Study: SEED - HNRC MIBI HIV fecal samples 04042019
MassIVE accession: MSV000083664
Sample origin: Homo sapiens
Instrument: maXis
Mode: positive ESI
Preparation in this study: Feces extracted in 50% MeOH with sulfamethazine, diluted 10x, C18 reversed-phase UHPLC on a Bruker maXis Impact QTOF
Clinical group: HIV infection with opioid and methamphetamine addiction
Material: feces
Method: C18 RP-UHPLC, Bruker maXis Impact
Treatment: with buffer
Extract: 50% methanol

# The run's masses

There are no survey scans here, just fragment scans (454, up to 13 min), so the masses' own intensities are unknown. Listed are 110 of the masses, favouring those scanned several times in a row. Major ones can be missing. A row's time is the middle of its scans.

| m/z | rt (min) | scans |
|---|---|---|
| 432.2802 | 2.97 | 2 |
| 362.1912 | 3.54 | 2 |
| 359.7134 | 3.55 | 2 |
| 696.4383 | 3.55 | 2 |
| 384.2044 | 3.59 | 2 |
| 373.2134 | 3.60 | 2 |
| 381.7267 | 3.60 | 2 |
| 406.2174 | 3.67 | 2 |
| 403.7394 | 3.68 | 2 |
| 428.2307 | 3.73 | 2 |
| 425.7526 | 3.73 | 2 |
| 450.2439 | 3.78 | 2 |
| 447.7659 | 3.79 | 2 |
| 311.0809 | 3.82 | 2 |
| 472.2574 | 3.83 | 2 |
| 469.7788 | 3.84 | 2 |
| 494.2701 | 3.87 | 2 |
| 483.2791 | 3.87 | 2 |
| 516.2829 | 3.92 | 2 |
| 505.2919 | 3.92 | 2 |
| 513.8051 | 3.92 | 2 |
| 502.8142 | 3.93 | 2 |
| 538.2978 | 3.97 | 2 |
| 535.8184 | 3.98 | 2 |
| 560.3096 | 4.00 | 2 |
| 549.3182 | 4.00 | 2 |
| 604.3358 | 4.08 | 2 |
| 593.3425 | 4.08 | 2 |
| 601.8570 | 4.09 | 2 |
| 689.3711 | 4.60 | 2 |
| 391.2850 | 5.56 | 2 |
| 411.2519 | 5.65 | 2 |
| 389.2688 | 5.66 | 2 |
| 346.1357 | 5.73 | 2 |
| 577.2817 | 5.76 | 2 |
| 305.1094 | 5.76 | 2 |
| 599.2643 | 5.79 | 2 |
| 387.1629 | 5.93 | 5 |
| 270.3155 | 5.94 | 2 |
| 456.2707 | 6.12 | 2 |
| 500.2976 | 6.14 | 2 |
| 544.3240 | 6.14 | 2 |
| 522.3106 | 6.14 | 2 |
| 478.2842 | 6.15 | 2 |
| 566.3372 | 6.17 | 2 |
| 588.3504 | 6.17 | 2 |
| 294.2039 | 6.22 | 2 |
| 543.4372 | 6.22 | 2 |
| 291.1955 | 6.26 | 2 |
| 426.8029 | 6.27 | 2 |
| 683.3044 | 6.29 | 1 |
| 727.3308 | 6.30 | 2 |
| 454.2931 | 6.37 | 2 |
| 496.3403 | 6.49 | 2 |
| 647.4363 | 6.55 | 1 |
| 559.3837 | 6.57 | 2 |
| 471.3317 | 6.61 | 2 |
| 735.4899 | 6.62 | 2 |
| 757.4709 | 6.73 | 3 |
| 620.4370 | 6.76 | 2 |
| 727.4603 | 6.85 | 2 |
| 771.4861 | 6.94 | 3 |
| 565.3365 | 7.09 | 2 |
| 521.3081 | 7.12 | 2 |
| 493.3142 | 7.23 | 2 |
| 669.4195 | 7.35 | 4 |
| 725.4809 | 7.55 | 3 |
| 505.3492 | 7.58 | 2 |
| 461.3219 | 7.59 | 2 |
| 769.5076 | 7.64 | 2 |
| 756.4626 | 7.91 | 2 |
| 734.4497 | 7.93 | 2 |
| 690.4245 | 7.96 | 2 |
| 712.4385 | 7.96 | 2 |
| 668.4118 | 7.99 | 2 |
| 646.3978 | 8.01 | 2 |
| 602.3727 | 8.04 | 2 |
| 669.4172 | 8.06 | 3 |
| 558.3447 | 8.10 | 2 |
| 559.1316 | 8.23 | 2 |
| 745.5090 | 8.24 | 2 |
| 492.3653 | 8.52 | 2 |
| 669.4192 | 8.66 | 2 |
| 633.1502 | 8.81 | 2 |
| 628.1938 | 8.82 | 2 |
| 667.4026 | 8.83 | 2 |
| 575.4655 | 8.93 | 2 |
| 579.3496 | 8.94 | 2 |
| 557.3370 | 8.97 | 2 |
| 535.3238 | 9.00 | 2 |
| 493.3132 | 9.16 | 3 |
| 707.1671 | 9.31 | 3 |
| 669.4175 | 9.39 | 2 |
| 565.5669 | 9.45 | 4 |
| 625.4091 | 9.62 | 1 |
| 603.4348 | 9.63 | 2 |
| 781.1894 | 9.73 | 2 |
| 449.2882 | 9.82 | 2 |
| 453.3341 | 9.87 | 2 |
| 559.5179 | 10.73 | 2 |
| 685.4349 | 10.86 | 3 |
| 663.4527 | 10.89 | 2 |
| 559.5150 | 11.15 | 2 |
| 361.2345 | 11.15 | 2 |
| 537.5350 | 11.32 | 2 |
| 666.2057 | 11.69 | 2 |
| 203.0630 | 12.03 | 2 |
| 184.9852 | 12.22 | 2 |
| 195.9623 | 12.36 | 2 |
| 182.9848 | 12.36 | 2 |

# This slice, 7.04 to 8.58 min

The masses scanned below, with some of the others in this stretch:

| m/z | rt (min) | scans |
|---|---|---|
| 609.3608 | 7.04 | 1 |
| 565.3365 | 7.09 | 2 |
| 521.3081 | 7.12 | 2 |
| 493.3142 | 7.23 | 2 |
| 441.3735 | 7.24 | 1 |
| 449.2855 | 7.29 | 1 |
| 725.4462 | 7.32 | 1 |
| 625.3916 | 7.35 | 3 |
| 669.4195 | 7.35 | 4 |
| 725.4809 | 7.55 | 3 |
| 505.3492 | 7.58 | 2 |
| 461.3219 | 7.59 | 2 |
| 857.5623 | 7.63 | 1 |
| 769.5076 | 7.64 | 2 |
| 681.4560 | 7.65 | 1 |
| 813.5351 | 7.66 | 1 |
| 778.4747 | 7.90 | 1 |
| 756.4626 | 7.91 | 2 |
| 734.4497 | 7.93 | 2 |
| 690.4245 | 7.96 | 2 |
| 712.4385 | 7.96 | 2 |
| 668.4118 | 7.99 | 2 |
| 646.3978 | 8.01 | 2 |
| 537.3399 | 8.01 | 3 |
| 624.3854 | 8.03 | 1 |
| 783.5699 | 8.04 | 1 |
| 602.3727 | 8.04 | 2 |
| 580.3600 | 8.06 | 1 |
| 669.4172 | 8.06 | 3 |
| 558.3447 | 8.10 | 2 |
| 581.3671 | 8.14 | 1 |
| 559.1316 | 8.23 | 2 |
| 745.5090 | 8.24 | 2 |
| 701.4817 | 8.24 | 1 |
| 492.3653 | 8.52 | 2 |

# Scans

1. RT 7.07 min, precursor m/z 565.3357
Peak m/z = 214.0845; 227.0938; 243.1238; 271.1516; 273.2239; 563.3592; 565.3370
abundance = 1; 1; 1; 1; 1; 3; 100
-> Best ion formula, uncertain: C29H50NaO9+. Another ion of the same compound would help confirm this.

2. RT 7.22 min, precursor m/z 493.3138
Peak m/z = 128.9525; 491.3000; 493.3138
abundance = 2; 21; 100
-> Best ion formula, uncertain: C26H46NaO7+. A better scan would help confirm this.

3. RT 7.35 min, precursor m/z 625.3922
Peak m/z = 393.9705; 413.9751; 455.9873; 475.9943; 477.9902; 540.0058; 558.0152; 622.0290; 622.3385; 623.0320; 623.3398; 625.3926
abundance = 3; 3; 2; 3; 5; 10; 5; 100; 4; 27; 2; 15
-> Best ion formula, uncertain: C32H58NaO10+. Another ion of the same compound would help confirm this. Some main peaks are unassigned, so the spectrum may be mixed.

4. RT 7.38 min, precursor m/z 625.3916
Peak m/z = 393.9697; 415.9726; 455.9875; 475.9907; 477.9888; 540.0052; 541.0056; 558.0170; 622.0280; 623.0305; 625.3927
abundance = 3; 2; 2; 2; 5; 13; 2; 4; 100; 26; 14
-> Ion formula C32H58NaO10+; adduct and structure open. Another ion of the same compound would help confirm this. Some main peaks are unassigned, so the spectrum may be mixed.

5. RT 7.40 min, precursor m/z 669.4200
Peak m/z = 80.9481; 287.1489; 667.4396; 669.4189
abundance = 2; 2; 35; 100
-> Ion formula C34H62NaO11+; adduct and structure open. Another ion of the same compound would help confirm this.

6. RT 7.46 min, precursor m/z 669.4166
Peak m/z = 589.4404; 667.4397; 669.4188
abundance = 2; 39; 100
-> Ion formula C34H62NaO11+; adduct and structure open. Another ion of the same compound would help confirm this.

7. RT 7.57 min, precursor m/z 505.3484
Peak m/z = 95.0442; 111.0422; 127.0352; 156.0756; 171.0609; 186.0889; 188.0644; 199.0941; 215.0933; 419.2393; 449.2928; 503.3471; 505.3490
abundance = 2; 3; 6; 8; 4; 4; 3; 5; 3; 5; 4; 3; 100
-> Likely formula C28H50O6 ([M+Na]+, ion C28H50NaO6+).
Annotated peaks: 419.2393 C22H36NaO6+ (loss of C6H14) | 171.0609 C6H12NaO4+ | 127.0352 C4H8NaO3+

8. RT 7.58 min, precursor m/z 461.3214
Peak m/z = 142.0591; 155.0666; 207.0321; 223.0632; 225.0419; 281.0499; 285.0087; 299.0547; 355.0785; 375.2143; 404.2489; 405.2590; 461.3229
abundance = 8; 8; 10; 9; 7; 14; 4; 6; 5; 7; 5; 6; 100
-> Ion formula C26H46NaO5+; adduct and structure open. A better scan would help confirm this.

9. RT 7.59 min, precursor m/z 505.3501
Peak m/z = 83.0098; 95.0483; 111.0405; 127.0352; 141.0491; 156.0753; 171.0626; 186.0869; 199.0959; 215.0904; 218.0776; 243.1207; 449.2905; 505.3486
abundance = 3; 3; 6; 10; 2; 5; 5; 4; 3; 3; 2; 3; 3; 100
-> Likely formula C28H50O6 ([M+Na]+, ion C28H50NaO6+).
Annotated peaks: 505.3486 precursor | 215.0904 C10H15O5+ | 199.0959 C10H15O4+ | 171.0626 C6H12NaO4+ | 127.0352 C4H8NaO3+ | 111.0405 C4H8NaO2+ | 95.0483 C6H7O+ | 83.0098 C2H4NaO2+

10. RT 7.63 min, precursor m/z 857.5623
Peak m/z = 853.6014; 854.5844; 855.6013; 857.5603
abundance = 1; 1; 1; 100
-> Best ion formula, uncertain: C44H82NaO14+. Another ion of the same compound would help confirm this.

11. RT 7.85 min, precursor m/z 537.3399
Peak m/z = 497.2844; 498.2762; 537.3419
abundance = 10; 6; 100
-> Ion formula C28H50NaO8+; adduct and structure open. Another ion of the same compound would help confirm this.

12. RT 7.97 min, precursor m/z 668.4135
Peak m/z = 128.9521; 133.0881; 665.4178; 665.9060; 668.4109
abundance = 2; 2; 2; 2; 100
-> Best ion formula, uncertain: C36H62NO8S+. A better scan would help confirm this.

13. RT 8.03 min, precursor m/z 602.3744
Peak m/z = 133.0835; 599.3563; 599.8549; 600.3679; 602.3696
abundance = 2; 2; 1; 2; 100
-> Best ion formula, uncertain: C27H56NO13+. A better scan would help confirm this.

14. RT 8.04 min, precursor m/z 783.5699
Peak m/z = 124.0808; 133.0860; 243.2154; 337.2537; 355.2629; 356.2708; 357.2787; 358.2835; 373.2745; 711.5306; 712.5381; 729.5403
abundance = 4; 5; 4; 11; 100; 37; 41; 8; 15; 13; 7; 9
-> [M+H]+ of C48H78O8; a weak lead is CC(CCC(=O)O)C1CCC2C3C(O)CC4CC(OC(=O)CCC(C)C5CCC6C7C(O)CC8CC(O)CCC8(C)C7CC(O)C56C)CCC4(C)C3CCC12C or something close to it.
Annotated peaks: 729.5403 C48H73O5+ (loss of 3 H2O) | 711.5306 C48H71O4+ | 373.2745 C24H37O3+ | 357.2787 C24H37O2+ | 355.2629 C24H35O2+ | 337.2537 C24H33O+
Possible structures for C48H78O8 [M+H]+ (probability): 0.41 CC(CCC(=O)O)C1CCC2C3C(O)CC4CC(OC(=O)CCC(C)C5CCC6C7C(O)CC8CC(O)CCC8(C)C7CC(O)C56C)CCC4(C)C3CCC12C | 0.12 CC(CCC(=O)OC1CCC2(C)C(C1)CC(O)C1C2CC(O)C2(C)C(C(C)CCC(=O)O)CCC12)C1CCC2C3CCC4CC(O)CCC4(C)C3CC(O)C12C | 0.07 CC(CCC(=O)OC1CCC2(C)C(C1)CC(O)C1C2CC(O)C2(C)C(C(C)CCC(=O)O)CCC12)C1CCC2C3C(O)CC4CC(O)CCC4(C)C3CCC12C | 0.40 other

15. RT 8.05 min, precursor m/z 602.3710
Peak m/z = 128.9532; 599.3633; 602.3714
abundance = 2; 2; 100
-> Best ion formula, uncertain: C27H56NO13+. A better scan would help confirm this.

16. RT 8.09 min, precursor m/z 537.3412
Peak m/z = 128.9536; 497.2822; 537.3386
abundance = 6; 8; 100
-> Reads as siloxane background ion. A better scan would help confirm this.

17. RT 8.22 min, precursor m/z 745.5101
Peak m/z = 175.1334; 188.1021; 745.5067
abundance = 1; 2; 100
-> Best ion formula, uncertain: C40H73O12+. A better scan would help confirm this.
Annotated peaks: 745.5067 precursor | 175.1334 C9H19O3+

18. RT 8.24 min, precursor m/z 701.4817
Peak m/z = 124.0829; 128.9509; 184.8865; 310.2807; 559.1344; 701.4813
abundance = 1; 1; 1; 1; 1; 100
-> Best ion formula, uncertain: C36H70NaO11+. A better scan would help confirm this.

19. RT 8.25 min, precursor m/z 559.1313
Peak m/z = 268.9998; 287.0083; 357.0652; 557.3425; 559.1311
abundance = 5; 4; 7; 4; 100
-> Reads as siloxane background ion. A better scan would help confirm this.

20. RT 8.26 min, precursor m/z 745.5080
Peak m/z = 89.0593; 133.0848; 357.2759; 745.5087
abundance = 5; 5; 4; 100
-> Best ion formula, uncertain: C40H73O12+. A better scan would help confirm this.
Annotated peaks: 745.5087 precursor | 357.2759 C24H37O2+ | 133.0848 C6H13O3+ | 89.0593 C4H9O2+

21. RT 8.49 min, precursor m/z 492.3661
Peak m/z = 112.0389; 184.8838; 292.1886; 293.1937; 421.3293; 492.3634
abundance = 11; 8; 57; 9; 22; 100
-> Likely formula C27H51NO5 ([M+Na]+, ion C27H51NNaO5+).
Annotated peaks: 492.3634 precursor | 292.1886 C15H27NNaO3+ | 112.0389 C5H6NO2+

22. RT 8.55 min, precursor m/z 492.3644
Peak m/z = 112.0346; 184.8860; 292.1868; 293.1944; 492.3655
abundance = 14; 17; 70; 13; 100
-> Likely formula C27H51NO5 ([M+Na]+, ion C27H51NNaO5+). A better scan would help confirm this.
Annotated peaks: 492.3655 precursor | 292.1868 C15H27NNaO3+

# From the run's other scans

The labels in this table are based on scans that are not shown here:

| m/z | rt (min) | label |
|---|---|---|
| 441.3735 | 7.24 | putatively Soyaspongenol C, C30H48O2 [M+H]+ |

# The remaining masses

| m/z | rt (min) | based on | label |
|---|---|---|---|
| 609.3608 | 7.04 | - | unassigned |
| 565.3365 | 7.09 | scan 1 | tentatively C29H50NaO9+ |
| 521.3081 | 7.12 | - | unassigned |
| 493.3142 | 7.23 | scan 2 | tentatively C26H46NaO7+ |
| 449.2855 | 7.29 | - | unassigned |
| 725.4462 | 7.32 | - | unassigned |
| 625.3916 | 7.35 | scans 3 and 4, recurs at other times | tentatively C32H58NaO10+ (the spectrum may be mixed) (perhaps background, or a peak's tail) |
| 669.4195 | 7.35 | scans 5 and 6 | probably C34H62NaO11+ |
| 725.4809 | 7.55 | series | probably an ethoxylated polymer, in a series with steps of C2H4O |
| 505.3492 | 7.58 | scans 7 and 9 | probably C28H50O6 [M+Na]+ |
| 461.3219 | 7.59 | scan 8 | probably C26H46NaO5+ |
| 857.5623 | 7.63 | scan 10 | tentatively C44H82NaO14+, in a PEG-type series, so probably a contaminant |
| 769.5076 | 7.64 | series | probably an ethoxylated polymer, in a series with steps of C2H4O |
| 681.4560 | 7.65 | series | probably an ethoxylated polymer, in a series with steps of C2H4O |
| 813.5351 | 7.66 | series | probably an ethoxylated polymer, in a series with steps of C2H4O |
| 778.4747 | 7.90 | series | probably an ethoxylated polymer, in a series with steps of C2H4O |
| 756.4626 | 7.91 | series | probably an ethoxylated polymer, in a series with steps of C2H4O |
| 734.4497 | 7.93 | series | probably an ethoxylated polymer, in a series with steps of C2H4O |
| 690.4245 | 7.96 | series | probably an ethoxylated polymer, in a series with steps of C2H4O |
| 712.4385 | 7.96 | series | probably an ethoxylated polymer, in a series with steps of C2H4O |
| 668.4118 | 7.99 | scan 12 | tentatively C36H62NO8S+, in a PEG-type series, so probably a contaminant |
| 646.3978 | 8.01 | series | probably an ethoxylated polymer, in a series with steps of C2H4O |
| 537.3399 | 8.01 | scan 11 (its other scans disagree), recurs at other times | probably C28H50NaO8+ (perhaps background, or a peak's tail) |
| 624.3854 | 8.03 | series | probably an ethoxylated polymer, in a series with steps of C2H4O |
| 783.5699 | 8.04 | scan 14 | tentatively CC(CCC(=O)O)C1CCC2C3C(O)CC4CC(OC(=O)CCC(C)C5CCC6C7C(O)CC8CC(O)CCC8(C)C7CC(O)C56C)CCC4(C)C3CCC12C or an isomer, C48H78O8 [M+H]+ |
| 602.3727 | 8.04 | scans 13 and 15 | tentatively C27H56NO13+, in a PEG-type series, so probably a contaminant |
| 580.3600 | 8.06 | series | probably an ethoxylated polymer, in a series with steps of C2H4O |
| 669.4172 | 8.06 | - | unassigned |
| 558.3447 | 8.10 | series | probably an ethoxylated polymer, in a series with steps of C2H4O |
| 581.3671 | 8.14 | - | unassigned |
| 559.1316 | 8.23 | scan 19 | probably a siloxane background ion |
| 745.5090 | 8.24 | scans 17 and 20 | tentatively C40H73O12+ |
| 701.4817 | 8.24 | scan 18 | tentatively C36H70NaO11+ |
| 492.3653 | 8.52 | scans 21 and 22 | probably C27H51NO5 [M+Na]+ |